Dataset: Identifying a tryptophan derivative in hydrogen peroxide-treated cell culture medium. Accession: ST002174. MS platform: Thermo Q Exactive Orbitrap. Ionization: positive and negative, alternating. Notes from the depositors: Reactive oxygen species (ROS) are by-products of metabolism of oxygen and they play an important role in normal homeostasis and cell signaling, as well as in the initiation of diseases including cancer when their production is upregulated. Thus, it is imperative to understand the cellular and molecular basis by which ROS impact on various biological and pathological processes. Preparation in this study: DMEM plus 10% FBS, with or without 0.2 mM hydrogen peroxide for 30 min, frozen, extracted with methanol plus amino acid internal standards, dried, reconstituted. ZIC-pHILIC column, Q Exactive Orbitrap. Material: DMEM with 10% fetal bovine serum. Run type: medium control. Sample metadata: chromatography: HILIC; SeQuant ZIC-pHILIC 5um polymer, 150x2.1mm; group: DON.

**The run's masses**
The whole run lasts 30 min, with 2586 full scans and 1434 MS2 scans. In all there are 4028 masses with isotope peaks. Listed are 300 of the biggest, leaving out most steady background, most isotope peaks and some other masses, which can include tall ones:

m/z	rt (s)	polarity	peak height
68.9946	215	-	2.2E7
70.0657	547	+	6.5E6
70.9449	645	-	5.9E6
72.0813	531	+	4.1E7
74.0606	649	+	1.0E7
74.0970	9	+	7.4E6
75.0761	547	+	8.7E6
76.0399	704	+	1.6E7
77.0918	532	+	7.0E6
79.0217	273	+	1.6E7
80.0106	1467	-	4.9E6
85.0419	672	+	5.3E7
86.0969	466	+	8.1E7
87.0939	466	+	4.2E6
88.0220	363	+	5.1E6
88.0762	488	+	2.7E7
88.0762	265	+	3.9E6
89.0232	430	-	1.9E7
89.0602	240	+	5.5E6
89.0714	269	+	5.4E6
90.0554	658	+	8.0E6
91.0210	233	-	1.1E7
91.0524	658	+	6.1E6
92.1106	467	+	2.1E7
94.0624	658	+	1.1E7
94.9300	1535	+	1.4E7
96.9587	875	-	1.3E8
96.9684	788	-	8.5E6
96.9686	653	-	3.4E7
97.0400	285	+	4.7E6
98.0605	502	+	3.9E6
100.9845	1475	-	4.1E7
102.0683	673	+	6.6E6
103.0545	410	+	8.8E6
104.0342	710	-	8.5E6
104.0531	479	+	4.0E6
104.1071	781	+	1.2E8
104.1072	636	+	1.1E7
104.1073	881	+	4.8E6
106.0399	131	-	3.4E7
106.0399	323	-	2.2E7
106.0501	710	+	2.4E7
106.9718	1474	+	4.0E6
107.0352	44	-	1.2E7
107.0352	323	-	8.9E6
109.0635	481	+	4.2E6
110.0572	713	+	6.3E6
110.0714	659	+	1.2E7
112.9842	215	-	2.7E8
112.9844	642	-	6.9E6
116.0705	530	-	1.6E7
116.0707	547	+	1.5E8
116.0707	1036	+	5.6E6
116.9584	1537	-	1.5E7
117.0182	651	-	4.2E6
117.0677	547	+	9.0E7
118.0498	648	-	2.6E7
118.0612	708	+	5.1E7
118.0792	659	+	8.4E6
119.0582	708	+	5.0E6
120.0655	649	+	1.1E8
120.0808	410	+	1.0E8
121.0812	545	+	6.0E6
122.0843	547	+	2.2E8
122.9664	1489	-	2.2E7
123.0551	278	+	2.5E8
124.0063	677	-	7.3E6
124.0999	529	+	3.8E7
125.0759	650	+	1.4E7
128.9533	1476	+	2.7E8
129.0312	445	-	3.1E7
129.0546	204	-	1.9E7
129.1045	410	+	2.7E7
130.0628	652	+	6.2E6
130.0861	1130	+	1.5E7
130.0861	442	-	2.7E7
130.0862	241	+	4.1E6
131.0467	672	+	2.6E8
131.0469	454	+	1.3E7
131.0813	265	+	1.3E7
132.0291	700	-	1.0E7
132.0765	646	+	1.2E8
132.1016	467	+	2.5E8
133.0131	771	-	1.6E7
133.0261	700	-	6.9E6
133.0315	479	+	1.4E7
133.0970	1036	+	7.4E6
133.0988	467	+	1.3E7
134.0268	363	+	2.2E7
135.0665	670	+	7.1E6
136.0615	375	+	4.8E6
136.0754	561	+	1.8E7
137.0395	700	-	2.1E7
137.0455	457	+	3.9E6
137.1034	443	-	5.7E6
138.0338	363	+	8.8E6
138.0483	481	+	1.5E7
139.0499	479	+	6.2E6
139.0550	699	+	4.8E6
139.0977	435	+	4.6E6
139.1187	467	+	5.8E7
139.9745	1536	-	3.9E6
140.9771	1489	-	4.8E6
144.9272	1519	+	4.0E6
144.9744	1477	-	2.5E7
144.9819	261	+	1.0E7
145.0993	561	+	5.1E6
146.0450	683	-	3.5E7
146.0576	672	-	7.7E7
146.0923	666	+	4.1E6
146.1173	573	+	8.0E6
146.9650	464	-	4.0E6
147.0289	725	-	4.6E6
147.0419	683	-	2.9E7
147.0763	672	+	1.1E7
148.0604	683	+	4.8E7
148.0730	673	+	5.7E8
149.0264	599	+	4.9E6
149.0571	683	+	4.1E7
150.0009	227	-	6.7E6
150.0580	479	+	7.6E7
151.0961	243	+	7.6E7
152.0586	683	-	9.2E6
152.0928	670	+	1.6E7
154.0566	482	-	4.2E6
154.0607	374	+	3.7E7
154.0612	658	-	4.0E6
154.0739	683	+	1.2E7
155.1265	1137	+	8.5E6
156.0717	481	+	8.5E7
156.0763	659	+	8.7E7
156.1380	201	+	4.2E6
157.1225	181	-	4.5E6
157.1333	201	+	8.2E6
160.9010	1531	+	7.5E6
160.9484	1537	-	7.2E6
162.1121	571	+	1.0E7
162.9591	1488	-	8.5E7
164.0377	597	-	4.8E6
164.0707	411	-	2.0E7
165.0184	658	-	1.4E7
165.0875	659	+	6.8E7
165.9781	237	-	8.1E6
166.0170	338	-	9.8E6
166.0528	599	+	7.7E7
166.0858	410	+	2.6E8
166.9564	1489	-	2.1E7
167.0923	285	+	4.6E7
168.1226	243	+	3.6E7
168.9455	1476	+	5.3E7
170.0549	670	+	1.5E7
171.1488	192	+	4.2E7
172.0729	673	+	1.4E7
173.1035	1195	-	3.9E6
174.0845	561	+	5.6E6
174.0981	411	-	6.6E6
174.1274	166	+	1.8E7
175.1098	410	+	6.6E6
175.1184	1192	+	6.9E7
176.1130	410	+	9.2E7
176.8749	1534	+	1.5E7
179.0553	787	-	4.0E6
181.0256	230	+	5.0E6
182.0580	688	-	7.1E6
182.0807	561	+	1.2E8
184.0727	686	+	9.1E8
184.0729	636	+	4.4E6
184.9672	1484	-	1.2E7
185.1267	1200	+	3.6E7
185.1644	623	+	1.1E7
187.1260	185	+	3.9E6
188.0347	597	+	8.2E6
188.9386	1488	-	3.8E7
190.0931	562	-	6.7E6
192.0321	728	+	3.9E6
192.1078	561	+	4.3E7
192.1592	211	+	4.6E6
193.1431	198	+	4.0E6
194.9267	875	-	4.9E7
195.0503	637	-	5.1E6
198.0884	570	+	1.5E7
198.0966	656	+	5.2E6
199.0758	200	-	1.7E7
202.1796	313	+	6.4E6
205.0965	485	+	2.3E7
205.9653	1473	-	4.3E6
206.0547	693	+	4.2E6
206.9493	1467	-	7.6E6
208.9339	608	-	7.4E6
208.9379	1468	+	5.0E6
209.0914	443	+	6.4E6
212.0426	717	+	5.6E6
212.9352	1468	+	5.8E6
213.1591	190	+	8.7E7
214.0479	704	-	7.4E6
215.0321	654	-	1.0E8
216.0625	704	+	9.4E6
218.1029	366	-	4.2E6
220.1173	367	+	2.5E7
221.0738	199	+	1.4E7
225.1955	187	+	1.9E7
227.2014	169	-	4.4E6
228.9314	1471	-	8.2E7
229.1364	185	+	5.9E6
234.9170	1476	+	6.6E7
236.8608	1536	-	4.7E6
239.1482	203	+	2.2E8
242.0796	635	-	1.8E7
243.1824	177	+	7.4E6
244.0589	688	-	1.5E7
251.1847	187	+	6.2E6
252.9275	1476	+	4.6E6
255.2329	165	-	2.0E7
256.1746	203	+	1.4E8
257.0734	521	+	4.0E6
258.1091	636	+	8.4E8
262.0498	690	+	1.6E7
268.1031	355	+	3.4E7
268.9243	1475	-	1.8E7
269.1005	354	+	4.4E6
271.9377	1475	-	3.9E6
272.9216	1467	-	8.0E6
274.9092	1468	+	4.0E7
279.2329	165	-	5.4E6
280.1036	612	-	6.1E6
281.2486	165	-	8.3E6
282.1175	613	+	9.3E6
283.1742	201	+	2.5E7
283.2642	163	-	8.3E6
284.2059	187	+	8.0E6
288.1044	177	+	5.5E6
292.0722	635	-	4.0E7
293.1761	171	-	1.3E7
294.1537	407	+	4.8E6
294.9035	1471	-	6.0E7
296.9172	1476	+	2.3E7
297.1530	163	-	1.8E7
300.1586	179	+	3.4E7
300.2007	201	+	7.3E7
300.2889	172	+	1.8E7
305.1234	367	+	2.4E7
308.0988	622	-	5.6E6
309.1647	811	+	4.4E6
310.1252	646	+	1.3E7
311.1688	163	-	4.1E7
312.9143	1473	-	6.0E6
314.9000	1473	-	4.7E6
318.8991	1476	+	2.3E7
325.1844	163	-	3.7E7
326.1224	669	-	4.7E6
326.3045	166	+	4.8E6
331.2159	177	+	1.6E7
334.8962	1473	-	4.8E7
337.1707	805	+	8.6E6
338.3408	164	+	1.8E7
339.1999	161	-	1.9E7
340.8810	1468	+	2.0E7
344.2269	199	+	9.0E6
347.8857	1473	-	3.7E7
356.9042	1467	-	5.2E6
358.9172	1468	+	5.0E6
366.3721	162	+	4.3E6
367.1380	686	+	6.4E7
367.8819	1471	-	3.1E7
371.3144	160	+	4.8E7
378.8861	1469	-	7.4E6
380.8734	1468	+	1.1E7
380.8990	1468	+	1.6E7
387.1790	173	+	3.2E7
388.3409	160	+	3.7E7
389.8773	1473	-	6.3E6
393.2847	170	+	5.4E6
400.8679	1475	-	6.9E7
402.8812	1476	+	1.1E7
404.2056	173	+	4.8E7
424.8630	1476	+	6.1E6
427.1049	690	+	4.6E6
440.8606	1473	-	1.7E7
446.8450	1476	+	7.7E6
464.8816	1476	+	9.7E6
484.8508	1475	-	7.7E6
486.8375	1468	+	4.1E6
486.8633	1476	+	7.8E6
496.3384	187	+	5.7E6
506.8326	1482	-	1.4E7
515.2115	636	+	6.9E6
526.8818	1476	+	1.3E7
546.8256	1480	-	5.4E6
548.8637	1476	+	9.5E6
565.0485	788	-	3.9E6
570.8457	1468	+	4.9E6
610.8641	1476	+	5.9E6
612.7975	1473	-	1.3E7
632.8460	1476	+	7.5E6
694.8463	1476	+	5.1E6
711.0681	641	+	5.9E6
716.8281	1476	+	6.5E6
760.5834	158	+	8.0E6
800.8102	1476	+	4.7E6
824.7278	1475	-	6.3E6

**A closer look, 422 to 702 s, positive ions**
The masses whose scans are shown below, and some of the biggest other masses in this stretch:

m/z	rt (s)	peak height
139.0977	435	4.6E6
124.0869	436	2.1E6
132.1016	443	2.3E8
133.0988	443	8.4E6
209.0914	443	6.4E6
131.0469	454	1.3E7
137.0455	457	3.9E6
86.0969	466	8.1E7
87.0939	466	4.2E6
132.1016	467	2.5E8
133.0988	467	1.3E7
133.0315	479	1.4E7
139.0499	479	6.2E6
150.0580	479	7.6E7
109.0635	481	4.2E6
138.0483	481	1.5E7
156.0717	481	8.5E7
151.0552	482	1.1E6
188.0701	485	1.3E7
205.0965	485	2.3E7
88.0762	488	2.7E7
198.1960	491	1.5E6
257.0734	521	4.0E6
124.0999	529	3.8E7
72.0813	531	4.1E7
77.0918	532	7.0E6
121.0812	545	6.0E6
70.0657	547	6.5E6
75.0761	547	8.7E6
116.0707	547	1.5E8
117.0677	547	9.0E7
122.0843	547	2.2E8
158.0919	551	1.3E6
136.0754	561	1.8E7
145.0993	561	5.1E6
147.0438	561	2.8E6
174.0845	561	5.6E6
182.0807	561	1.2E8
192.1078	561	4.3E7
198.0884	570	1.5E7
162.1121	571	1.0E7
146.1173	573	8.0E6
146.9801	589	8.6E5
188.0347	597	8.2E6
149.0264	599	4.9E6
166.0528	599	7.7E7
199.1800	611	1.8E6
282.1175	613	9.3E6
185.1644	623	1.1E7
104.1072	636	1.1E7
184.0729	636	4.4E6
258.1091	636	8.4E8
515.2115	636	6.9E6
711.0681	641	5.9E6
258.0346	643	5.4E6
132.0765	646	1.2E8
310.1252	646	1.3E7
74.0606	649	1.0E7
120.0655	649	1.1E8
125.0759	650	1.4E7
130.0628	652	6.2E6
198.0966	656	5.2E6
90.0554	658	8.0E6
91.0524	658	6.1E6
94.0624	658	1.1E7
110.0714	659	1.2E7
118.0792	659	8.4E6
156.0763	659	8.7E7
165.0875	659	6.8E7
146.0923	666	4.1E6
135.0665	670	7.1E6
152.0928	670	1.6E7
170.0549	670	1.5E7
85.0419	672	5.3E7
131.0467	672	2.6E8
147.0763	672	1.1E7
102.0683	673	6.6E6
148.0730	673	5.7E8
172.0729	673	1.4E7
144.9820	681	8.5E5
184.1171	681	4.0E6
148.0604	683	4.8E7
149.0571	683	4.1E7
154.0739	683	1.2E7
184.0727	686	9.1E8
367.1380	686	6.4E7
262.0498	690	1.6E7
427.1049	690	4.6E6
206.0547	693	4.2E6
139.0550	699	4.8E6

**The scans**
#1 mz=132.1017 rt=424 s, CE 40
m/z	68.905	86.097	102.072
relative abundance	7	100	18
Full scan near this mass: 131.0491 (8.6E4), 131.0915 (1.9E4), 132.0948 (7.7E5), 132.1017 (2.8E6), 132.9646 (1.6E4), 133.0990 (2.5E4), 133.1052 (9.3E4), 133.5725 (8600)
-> Likely formula C6H13NO2 ([M+H]+, ion C6H14NO2+). Class: Carboxylic acids and derivatives.
Fragment ions:
  86.097: C5H12N+ (loss of CH2O2)
Possible structures for C6H13NO2 [M+H]+ (probability):
  Isoleucine, CCC(C)C(N)C(=O)O: 0.27
  Leucine, CC(C)CC(N)C(=O)O: 0.05
  none of these: 0.68

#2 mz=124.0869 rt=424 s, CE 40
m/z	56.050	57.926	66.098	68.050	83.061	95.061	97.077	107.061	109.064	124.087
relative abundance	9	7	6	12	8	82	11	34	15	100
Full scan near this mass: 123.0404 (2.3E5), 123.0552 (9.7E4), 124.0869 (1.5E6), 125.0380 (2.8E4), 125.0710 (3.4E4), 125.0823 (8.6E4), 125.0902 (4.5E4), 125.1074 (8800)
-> The ion is C6H10N3+.
Fragment ions:
  56.050: C3H6N+ (loss of C3H4N2)
  68.050: C4H6N+ (loss of C2H4N2)
  83.061: C4H7N2+ (loss of C2H3N)
  95.061: C5H7N2+ (loss of CH3N)
  97.077: C5H9N2+ (loss of HCN)
  107.061: C6H7N2+ (loss of NH3)
  109.064: C5H7N3+•
  124.087: C6H10N3+ (precursor)

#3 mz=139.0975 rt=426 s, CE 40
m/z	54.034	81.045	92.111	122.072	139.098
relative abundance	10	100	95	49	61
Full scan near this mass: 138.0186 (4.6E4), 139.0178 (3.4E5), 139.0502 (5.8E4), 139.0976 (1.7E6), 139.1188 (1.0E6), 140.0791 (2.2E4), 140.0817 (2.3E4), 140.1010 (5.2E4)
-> The ion is C6H11N4+. Class: Diazines.
Fragment ions:
  54.034: C3H4N+ (loss of C3H7N3)
  81.045: C4H5N2+ (loss of C2H6N2)
  122.072: C6H8N3+ (loss of NH3)
  139.098: C6H11N4+ (precursor)

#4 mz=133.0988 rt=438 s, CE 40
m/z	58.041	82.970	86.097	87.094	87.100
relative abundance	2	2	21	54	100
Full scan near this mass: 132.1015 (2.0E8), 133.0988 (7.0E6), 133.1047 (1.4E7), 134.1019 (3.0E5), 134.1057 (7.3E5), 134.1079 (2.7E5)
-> Mass differences fit CH2O2 to 87.094. Formula: undetermined. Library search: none. The spectrum may be mixed.

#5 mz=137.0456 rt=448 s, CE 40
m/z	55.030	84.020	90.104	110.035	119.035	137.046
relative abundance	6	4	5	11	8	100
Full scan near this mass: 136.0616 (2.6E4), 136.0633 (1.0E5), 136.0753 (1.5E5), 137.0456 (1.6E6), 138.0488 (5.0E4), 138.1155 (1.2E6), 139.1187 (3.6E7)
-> Likely formula C5H4N4O ([M+H]+, ion C5H5N4O+).
Fragment ions:
  55.030: C2H3N2+ (loss of C3H2N2O)
  110.035: C4H4N3O+ (loss of HCN)
  119.035: C5H3N4+ (loss of H2O)
  137.046: C5H5N4O+ (precursor)
Possible structures for C5H4N4O [M+H]+ (probability):
  Allopurinol, Oc1ncnc2n[nH]cc12: 0.44
  Hypoxanthine, Oc1ncnc2nc[nH]c12: 0.13
  none of these: 0.43

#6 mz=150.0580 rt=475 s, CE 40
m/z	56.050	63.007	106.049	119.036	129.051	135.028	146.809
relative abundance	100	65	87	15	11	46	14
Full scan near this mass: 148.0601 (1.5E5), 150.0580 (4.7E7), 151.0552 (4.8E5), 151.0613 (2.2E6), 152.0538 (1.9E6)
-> The ion is C5H12NO2S+. A better scan would help confirm this. Much of the strong signal is not assigned to this ion.

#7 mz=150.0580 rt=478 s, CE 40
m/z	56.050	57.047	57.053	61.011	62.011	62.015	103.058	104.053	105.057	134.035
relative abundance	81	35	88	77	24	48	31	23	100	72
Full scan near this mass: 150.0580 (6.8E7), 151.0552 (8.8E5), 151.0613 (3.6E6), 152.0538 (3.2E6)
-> The ion is C5H12NO2S+. Much of the strong signal is not assigned to this ion.

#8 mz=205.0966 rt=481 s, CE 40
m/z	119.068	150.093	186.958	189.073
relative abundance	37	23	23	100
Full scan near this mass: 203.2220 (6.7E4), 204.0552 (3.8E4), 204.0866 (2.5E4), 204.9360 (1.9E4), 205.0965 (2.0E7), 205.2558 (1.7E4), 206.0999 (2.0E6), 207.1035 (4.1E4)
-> Ion formula probably C11H13N2O2+. Much of the strong signal is not assigned to this ion.

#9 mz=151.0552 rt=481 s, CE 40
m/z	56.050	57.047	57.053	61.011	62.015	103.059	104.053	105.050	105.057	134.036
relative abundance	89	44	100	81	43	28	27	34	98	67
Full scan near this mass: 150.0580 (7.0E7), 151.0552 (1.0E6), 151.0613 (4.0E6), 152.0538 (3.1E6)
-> Mass differences fit CH2O2 to 105.050. Formula: undetermined. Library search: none. The spectrum may be mixed.

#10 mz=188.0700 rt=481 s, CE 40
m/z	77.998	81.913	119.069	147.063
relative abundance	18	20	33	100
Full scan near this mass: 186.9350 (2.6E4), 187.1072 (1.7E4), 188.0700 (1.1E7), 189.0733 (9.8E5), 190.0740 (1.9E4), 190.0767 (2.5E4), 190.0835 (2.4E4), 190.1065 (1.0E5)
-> Ion formula probably C11H10NO2+. Much of the strong signal is not assigned to this ion.

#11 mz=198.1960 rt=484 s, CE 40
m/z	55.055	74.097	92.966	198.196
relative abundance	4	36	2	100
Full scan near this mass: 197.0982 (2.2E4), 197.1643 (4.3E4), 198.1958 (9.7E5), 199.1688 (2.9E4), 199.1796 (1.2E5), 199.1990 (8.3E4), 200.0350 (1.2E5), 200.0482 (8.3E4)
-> The ion is C11H24N3+.
Fragment ions:
  55.055: C4H7+ (loss of C7H17N3)
  74.097: C4H12N+ (loss of C7H12N2)
  198.196: C11H24N3+ (precursor)
Possible structures for C11H23N3 [M+H]+ (probability):
  1-butan-2-yl-5,5-diethyl-4H-imidazol-2-amine, CCC(C)N1C(N)=NCC1(CC)CC: 0.19
  2-cyclohexyl-1-methyl-1-propan-2-ylguanidine, CC(C)N(C)C(N)=NC1CCCCC1: 0.08
  1,5-dibutyl-4,5-dihydroimidazol-2-amine, CCCCC1CN=C(N)N1CCCC: 0.05
  none of these: 0.68

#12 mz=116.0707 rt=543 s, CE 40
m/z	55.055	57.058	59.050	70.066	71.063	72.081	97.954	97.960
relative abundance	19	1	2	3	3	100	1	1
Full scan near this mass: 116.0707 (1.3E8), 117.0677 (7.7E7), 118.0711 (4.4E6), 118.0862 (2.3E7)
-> The ion is C5H10NO2+.
Fragment ions:
  55.055: C4H7+ (loss of CH3NO2)
  72.081: C4H10N+ (loss of CO2)

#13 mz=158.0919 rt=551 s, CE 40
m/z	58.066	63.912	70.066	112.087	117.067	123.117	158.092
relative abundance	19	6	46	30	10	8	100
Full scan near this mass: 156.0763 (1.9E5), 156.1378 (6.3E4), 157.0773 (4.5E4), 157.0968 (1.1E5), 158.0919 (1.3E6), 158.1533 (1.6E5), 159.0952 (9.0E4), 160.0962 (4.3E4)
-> Likely formula C6H11N3O2 ([M+H]+, ion C6H12N3O2+). Class: Carboxylic acids and derivatives.
Fragment ions:
  58.066: C3H8N+ (loss of C3H4N2O2)
  70.066: C4H8N+ (loss of C2H4N2O2)
  112.087: C5H10N3+ (loss of CH2O2)
  158.092: C6H12N3O2+ (precursor)
Possible structures for C6H11N3O2 [M+H]+ (probability):
  NC1=NCCCC(C(=O)O)N1: 0.17
  none of these: 0.83

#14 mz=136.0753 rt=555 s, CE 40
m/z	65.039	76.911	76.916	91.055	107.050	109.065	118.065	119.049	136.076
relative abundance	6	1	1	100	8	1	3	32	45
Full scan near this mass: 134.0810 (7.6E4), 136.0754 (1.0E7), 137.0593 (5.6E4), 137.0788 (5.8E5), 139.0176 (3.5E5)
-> The ion is C8H10NO+.
Fragment ions:
  65.039: C5H5+ (loss of C3H5NO)
  91.055: C7H7+ (loss of CH3NO)
  107.050: C7H7O+ (loss of CH3N)
  119.049: C8H7O+ (loss of NH3)
  136.076: C8H10NO+ (precursor)

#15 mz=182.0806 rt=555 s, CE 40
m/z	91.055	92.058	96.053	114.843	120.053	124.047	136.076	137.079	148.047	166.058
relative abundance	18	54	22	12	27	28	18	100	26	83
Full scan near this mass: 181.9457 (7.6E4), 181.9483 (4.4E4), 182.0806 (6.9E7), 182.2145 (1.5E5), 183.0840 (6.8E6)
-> The ion is C9H12NO3+. Much of the strong signal is not assigned to this ion.

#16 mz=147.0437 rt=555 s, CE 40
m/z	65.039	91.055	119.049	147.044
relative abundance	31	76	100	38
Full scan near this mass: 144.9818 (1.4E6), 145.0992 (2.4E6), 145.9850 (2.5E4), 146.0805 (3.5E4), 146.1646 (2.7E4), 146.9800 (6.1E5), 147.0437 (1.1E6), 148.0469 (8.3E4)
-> The ion is C9H7O2+.
Fragment ions:
  65.039: C5H5+ (loss of C4H2O2)
  91.055: C7H7+ (loss of C2O2)
  119.049: C8H7O+ (loss of CO)
  147.044: C9H7O2+ (precursor)

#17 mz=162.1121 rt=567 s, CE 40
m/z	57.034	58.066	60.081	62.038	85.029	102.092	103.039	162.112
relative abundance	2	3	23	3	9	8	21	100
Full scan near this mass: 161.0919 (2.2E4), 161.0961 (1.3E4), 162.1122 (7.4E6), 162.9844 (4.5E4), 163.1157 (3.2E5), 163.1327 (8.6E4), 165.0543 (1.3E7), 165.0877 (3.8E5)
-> The ion is C7H16NO3+. Class: Organonitrogen compounds.
Fragment ions:
  57.034: C3H5O+ (loss of C4H11NO2)
  58.066: C3H8N+ (loss of C4H8O3)
  60.081: C3H10N+ (loss of C4H6O3)
  85.029: C4H5O2+
  102.092: C5H12NO+ (loss of C2H4O2)
  103.039: C4H7O3+ (loss of C3H9N)
  162.112: C7H16NO3+ (precursor)

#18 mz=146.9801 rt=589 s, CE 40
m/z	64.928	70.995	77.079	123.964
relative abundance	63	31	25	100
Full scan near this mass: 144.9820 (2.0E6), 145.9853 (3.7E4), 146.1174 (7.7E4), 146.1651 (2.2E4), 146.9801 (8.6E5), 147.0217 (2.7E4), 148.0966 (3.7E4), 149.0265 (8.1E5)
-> Reads as inorganic or metal-containing ion.

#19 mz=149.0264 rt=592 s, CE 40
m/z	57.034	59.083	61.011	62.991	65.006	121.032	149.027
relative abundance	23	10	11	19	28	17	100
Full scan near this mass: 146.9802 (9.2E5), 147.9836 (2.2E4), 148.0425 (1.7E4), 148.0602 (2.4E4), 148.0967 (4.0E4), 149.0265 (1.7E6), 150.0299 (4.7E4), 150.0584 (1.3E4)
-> The ion is C5H9O3S+.
Fragment ions:
  57.034: C3H5O+ (loss of C2H4O2S)
  61.011: C2H5S+ (loss of C3H4O3)
  62.991: CH3OS+ (loss of C4H6O2)
  65.006: CH5OS+ (loss of C4H4O2)
  121.032: C4H9O2S+ (loss of CO)
  149.027: C5H9O3S+ (precursor)

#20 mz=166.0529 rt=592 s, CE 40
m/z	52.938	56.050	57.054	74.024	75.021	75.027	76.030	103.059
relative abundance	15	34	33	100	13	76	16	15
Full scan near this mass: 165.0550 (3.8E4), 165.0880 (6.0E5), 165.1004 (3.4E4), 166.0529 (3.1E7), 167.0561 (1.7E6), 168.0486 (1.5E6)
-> Likely Methionine sulfoxide, C[S+]([O-])CCC(N)C(=O)O (C5H11NO3S, [M+H]+). Class: Carboxylic acids and derivatives. A better scan would help confirm this.
Fragment ions:
  56.050: C3H6N+ (loss of C2H6O3S)
  74.024: C2H4NO2+ (loss of C3H8OS)
  75.027: C3H7S+ (loss of C2H5NO3)
Possible structures for C5H11NO3S [M+H]+ (probability):
  Methionine sulfoxide, C[S+]([O-])CCC(N)C(=O)O: 0.73
  none of these: 0.27

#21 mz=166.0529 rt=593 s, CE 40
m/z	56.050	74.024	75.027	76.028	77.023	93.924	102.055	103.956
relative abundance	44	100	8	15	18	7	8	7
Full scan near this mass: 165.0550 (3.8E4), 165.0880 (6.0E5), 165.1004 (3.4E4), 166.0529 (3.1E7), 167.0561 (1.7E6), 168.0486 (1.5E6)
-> Likely Methionine sulfoxide, C[S+]([O-])CCC(N)C(=O)O (C5H11NO3S, [M+H]+). Class: Carboxylic acids and derivatives.
Fragment ions:
  56.050: C3H6N+ (loss of C2H6O3S)
  74.024: C2H4NO2+ (loss of C3H8OS)
  77.023: C2H5O3+ (loss of C3H7NS)
  102.055: C4H8NO2+ from *CCC(N)C(=O)O
Possible structures for C5H11NO3S [M+H]+ (probability):
  Methionine sulfoxide, C[S+]([O-])CCC(N)C(=O)O: 0.78
  none of these: 0.22

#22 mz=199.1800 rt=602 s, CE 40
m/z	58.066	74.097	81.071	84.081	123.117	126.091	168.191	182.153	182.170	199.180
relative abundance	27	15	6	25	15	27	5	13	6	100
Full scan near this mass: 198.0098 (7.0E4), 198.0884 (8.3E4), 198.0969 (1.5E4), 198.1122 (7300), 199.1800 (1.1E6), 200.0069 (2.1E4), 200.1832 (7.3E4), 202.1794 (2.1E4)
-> Likely N-(2,2,6,6-tetramethylpiperidin-4-yl)acetamide, CC(=O)NC1CC(C)(C)NC(C)(C)C1 (C11H22N2O, [M+H]+). Class: Piperidines.
Fragment ions:
  58.066: C3H8N+ (loss of C8H15NO)
  74.097: C4H12N+ (loss of C7H11NO)
  81.071: C6H9+ (loss of C5H14N2O)
  84.081: C5H10N+ tetrahydropyridinium (piperidine type)
  123.117: C9H15+ (loss of C2H8N2O)
  126.091: C7H12NO+ (loss of C4H11N)
  182.153: C11H20NO+ (loss of NH3)
  199.180: C11H23N2O+ (precursor)
Possible structures for C11H22N2O [M+H]+ (probability):
  N-(2,2,6,6-tetramethylpiperidin-4-yl)acetamide, CC(=O)NC1CC(C)(C)NC(C)(C)C1: 0.74
  none of these: 0.26

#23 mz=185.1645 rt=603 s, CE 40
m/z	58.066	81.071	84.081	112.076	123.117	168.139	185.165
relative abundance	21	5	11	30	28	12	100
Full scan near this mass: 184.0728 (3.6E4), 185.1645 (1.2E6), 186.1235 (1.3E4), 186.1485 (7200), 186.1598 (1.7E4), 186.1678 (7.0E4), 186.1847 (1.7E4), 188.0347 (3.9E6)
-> The ion is C10H21N2O+.
Fragment ions:
  58.066: C3H8N+ (loss of C7H13NO)
  81.071: C6H9+ (loss of C4H12N2O)
  84.081: C5H10N+ (loss of C5H11NO)
  112.076: C6H10NO+ (loss of C4H11N)
  123.117: C9H15+ (loss of CH6N2O)
  168.139: C10H18NO+ (loss of NH3)
  185.165: C10H21N2O+ (precursor)

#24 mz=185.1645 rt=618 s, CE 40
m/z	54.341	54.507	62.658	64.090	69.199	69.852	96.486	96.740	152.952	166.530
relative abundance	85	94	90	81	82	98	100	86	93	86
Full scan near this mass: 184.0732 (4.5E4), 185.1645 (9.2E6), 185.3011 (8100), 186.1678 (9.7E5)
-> The ion is C10H21N2O+. A better scan would help confirm this. Much of the strong signal is not assigned to this ion.

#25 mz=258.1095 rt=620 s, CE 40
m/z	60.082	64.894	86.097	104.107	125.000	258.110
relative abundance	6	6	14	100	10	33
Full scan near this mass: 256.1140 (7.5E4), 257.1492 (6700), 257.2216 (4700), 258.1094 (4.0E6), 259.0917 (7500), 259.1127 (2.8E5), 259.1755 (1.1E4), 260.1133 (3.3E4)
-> Tentative formulas, best first: C8H21NO6P+, score 0.80; C10H21KNO4+, score 0.16. Assuming C8H21NO6P+: peaks explained: 125.000 C2H6O4P+, 104.107 C5H14NO+, 86.097 C5H12N+, 60.082 C3H10N+. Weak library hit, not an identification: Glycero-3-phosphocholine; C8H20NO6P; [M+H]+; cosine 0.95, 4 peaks.

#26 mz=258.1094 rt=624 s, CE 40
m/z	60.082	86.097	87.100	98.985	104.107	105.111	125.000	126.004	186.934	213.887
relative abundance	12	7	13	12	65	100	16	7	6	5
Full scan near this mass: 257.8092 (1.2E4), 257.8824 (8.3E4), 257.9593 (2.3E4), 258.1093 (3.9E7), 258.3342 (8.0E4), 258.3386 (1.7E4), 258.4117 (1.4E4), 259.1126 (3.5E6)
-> The ion is C8H21NO6P+. Much of the strong signal is not assigned to this ion.

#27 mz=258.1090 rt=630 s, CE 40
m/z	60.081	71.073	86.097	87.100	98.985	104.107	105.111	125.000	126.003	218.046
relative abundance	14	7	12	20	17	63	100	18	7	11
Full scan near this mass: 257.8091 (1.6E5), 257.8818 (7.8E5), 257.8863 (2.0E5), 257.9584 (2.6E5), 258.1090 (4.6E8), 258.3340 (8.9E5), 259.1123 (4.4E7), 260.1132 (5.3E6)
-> The ion is C8H21NO6P+. Much of the strong signal is not assigned to this ion.

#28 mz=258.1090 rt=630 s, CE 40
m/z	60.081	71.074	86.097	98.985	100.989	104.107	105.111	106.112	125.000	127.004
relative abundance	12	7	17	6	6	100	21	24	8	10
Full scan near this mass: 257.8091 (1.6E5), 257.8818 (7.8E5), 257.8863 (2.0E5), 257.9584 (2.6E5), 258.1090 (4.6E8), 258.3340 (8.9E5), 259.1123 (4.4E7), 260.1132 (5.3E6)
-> The ion is C8H21NO6P+. Class: Glycerophospholipids.
Fragment ions:
  60.081: C3H10N+ (loss of C5H11O6P)
  86.097: C5H12N+ (loss of C3H9O6P)
  98.985: H4O4P+ (loss of C8H17NO2)
  104.107: C5H14NO+ (loss of C3H7O5P)
  125.000: C2H6O4P+ (loss of C6H15NO2)

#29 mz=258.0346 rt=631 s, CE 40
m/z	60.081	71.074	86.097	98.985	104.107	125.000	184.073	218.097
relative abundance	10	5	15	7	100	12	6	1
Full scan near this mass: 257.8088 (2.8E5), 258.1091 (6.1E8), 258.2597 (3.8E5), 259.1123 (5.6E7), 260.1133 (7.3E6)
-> Formula: undetermined. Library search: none. The spectrum may be mixed.

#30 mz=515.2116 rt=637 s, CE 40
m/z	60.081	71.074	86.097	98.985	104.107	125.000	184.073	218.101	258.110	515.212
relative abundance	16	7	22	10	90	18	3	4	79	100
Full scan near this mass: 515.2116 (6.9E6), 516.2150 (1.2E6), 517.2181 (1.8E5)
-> The ion is C16H41N2O12P2+.
Fragment ions:
  60.081: C3H10N+
  86.097: C5H12N+
  98.985: H4O4P+
  104.107: C5H14NO+
  125.000: C2H6O4P+
  258.110: C12H18O6+•
  515.212: C16H41N2O12P2+ (precursor)

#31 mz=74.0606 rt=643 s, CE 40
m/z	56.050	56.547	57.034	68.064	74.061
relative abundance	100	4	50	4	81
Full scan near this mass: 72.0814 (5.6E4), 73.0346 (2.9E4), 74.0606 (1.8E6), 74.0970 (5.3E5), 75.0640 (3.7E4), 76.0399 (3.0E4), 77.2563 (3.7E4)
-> Ion formula probably C3H8NO+.
Fragment ions:
  56.050: C3H6N+ (loss of H2O)
  57.034: C3H5O+ (loss of NH3)
  74.061: C3H8NO+ (precursor)
Possible structures for C3H7NO [M+H]+ (probability):
  N-Methylacetamide, CNC(C)=O: 0.07
  Propanamide, CCC(N)=O: 0.06
  2-aminoprop-2-en-1-ol, C=C(N)CO: 0.05
  3-aminoprop-2-en-1-ol, NC=CCO: 0.05
  1-(methylideneamino)ethanol, C=NC(C)O: 0.04
  none of these: 0.73

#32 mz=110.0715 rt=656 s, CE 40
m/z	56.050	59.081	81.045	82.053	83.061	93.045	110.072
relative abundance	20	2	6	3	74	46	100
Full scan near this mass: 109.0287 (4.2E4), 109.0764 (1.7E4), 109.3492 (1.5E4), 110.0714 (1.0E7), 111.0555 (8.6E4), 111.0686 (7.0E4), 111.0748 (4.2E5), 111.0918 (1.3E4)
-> Likely formula C5H7N3 ([M+H]+, ion C5H8N3+).
Fragment ions:
  56.050: C3H6N+ (loss of C2H2N2)
  81.045: C4H5N2+ (loss of CH3N)
  83.061: C4H7N2+ (loss of HCN)
  93.045: C5H5N2+ (loss of NH3)
  110.072: C5H8N3+ (precursor)

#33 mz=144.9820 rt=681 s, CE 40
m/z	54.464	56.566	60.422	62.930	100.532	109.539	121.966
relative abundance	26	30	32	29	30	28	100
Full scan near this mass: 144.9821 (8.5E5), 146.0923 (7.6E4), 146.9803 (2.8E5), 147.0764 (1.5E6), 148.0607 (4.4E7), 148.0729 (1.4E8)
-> Reads as inorganic or metal-containing ion.

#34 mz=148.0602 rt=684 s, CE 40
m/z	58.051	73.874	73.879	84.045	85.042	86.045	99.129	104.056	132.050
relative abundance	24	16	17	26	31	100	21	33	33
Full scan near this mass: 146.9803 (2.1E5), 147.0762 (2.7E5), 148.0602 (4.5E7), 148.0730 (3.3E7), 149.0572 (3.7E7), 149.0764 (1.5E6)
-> Likely formula C5H9NO4 ([M+H]+, ion C5H10NO4+). Much of the strong signal is not assigned to this ion.

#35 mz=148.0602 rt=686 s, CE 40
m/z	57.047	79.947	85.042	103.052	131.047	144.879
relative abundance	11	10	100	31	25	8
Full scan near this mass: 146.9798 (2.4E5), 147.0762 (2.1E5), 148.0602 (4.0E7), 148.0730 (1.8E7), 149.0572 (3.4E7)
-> Ion formula probably C5H10NO4+. Much of the strong signal is not assigned to this ion.

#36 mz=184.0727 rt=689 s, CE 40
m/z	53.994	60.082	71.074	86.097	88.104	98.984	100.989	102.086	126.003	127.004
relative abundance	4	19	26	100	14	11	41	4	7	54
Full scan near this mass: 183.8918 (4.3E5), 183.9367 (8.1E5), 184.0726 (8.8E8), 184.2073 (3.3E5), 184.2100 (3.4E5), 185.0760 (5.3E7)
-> Likely Phosphocholine, C[N+](C)(C)CCOP(=O)([O-])O (C5H15NO4P, [M]+). Class: Organonitrogen compounds.
Fragment ions:
  60.082: C3H10N+ protonated trimethylamine
  86.097: C5H12N+ (loss of H3PO4)
  98.984: H4O4P+ (loss of C5H11N)
Possible structures for C5H14NO4P [M]+ (probability):
  Phosphocholine, C[N+](C)(C)CCOP(=O)([O-])O: 0.84
  none of these: 0.16

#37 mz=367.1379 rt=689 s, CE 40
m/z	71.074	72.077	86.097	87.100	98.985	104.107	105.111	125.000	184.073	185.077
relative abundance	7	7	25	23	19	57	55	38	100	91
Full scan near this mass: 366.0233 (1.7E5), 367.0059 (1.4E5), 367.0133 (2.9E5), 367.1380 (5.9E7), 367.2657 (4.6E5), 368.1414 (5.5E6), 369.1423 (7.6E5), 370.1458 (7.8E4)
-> Ion formula probably C10H29N2O8P2+.
Fragment ions:
  86.097: C5H12N+
  98.985: H4O4P+
  104.107: C5H14NO+
  125.000: C2H6O4P+
  184.073: C5H15NO4P+ (loss of C5H14NO4P)

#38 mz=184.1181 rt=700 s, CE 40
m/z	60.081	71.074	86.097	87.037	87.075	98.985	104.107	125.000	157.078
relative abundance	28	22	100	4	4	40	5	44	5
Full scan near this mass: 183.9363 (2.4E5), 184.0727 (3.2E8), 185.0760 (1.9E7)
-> Formula: undetermined. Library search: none. The spectrum may be mixed.

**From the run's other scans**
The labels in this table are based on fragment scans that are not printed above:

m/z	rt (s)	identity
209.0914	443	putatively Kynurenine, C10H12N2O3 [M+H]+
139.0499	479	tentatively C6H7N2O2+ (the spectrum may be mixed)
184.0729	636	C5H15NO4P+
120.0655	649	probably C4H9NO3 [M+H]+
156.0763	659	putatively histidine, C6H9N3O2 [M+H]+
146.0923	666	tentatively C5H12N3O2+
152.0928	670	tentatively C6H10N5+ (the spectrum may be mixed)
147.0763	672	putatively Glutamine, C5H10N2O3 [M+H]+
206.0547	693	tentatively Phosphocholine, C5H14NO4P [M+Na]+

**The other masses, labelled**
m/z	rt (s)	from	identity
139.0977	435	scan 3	C6H11N4+
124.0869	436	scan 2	C6H10N3+
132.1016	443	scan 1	probably C6H13NO2 [M+H]+
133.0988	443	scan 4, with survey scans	probably an isotope peak of 132.1016
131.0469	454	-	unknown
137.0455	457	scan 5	probably C5H4N4O [M+H]+
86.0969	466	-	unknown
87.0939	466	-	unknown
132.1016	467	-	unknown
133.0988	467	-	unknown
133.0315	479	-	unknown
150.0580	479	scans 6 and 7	probably C5H12NO2S+ (the spectrum may be mixed)
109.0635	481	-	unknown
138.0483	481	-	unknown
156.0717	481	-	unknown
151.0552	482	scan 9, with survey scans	probably an isotope peak of 150.0580
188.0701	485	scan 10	tentatively C11H10NO2+ (the spectrum may be mixed)
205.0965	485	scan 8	tentatively C11H13N2O2+ (the spectrum may be mixed)
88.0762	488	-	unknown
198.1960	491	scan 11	C11H24N3+
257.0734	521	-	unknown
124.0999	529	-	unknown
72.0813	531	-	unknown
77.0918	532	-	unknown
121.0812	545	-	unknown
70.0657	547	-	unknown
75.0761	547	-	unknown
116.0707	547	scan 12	C5H10NO2+
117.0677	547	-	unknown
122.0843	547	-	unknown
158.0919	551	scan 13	probably C6H11N3O2 [M+H]+
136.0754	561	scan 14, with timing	C8H10NO+, probably an in-source fragment of the molecule that gives 182.0807 (C9H12NO3+)
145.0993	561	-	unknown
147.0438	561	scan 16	C9H7O2+
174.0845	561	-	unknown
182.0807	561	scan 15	probably C9H12NO3+ (the spectrum may be mixed)
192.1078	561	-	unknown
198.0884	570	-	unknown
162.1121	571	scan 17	C7H16NO3+
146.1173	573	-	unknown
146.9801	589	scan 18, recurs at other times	probably an inorganic or metal-containing ion (perhaps background, or a peak's tail)
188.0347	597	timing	probably [M+Na]+ of the molecule that gives 166.0528 (likely Methionine sulfoxide)
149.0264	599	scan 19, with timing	probably [M+H-NH3]+ of the molecule that gives 166.0528 (likely Methionine sulfoxide)
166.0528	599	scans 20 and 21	likely Methionine sulfoxide, C5H11NO3S [M+H]+
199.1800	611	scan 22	likely N-(2,2,6,6-tetramethylpiperidin-4-yl)acetamide, C11H22N2O [M+H]+, usually a lab contaminant
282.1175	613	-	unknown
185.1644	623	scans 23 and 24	C10H21N2O+
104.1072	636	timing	probably an in-source fragment of the molecule that gives 258.1091 (C8H21NO6P+)
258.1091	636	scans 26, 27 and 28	probably C8H21NO6P+ (the spectrum may be mixed)
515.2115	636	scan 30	C16H41N2O12P2+
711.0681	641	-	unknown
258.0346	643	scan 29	unknown
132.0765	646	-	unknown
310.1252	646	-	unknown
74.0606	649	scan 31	tentatively C3H8NO+
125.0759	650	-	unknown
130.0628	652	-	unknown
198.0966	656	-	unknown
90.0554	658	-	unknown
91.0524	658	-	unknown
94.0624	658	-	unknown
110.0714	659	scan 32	probably C5H7N3 [M+H]+
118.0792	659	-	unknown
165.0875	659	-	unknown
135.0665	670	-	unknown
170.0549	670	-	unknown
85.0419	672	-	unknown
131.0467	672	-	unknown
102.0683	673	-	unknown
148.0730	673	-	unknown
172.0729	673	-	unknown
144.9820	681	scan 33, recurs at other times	probably an inorganic or metal-containing ion (perhaps background, or a peak's tail)
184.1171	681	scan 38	unknown
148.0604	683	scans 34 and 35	probably C5H9NO4 [M+H]+ (the spectrum may be mixed)
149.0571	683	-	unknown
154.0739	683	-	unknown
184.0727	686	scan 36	likely Phosphocholine, C5H15NO4P [M]+
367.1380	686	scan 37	tentatively C10H29N2O8P2+
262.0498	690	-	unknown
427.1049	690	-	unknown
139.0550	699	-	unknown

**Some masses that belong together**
- At 599 s, 3 masses probably come from one molecule, likely Methionine sulfoxide (C5H11NO3S): 166.0528 [M+H]+, 188.0347 [M+Na]+ and 149.0264 [M+H-NH3]+.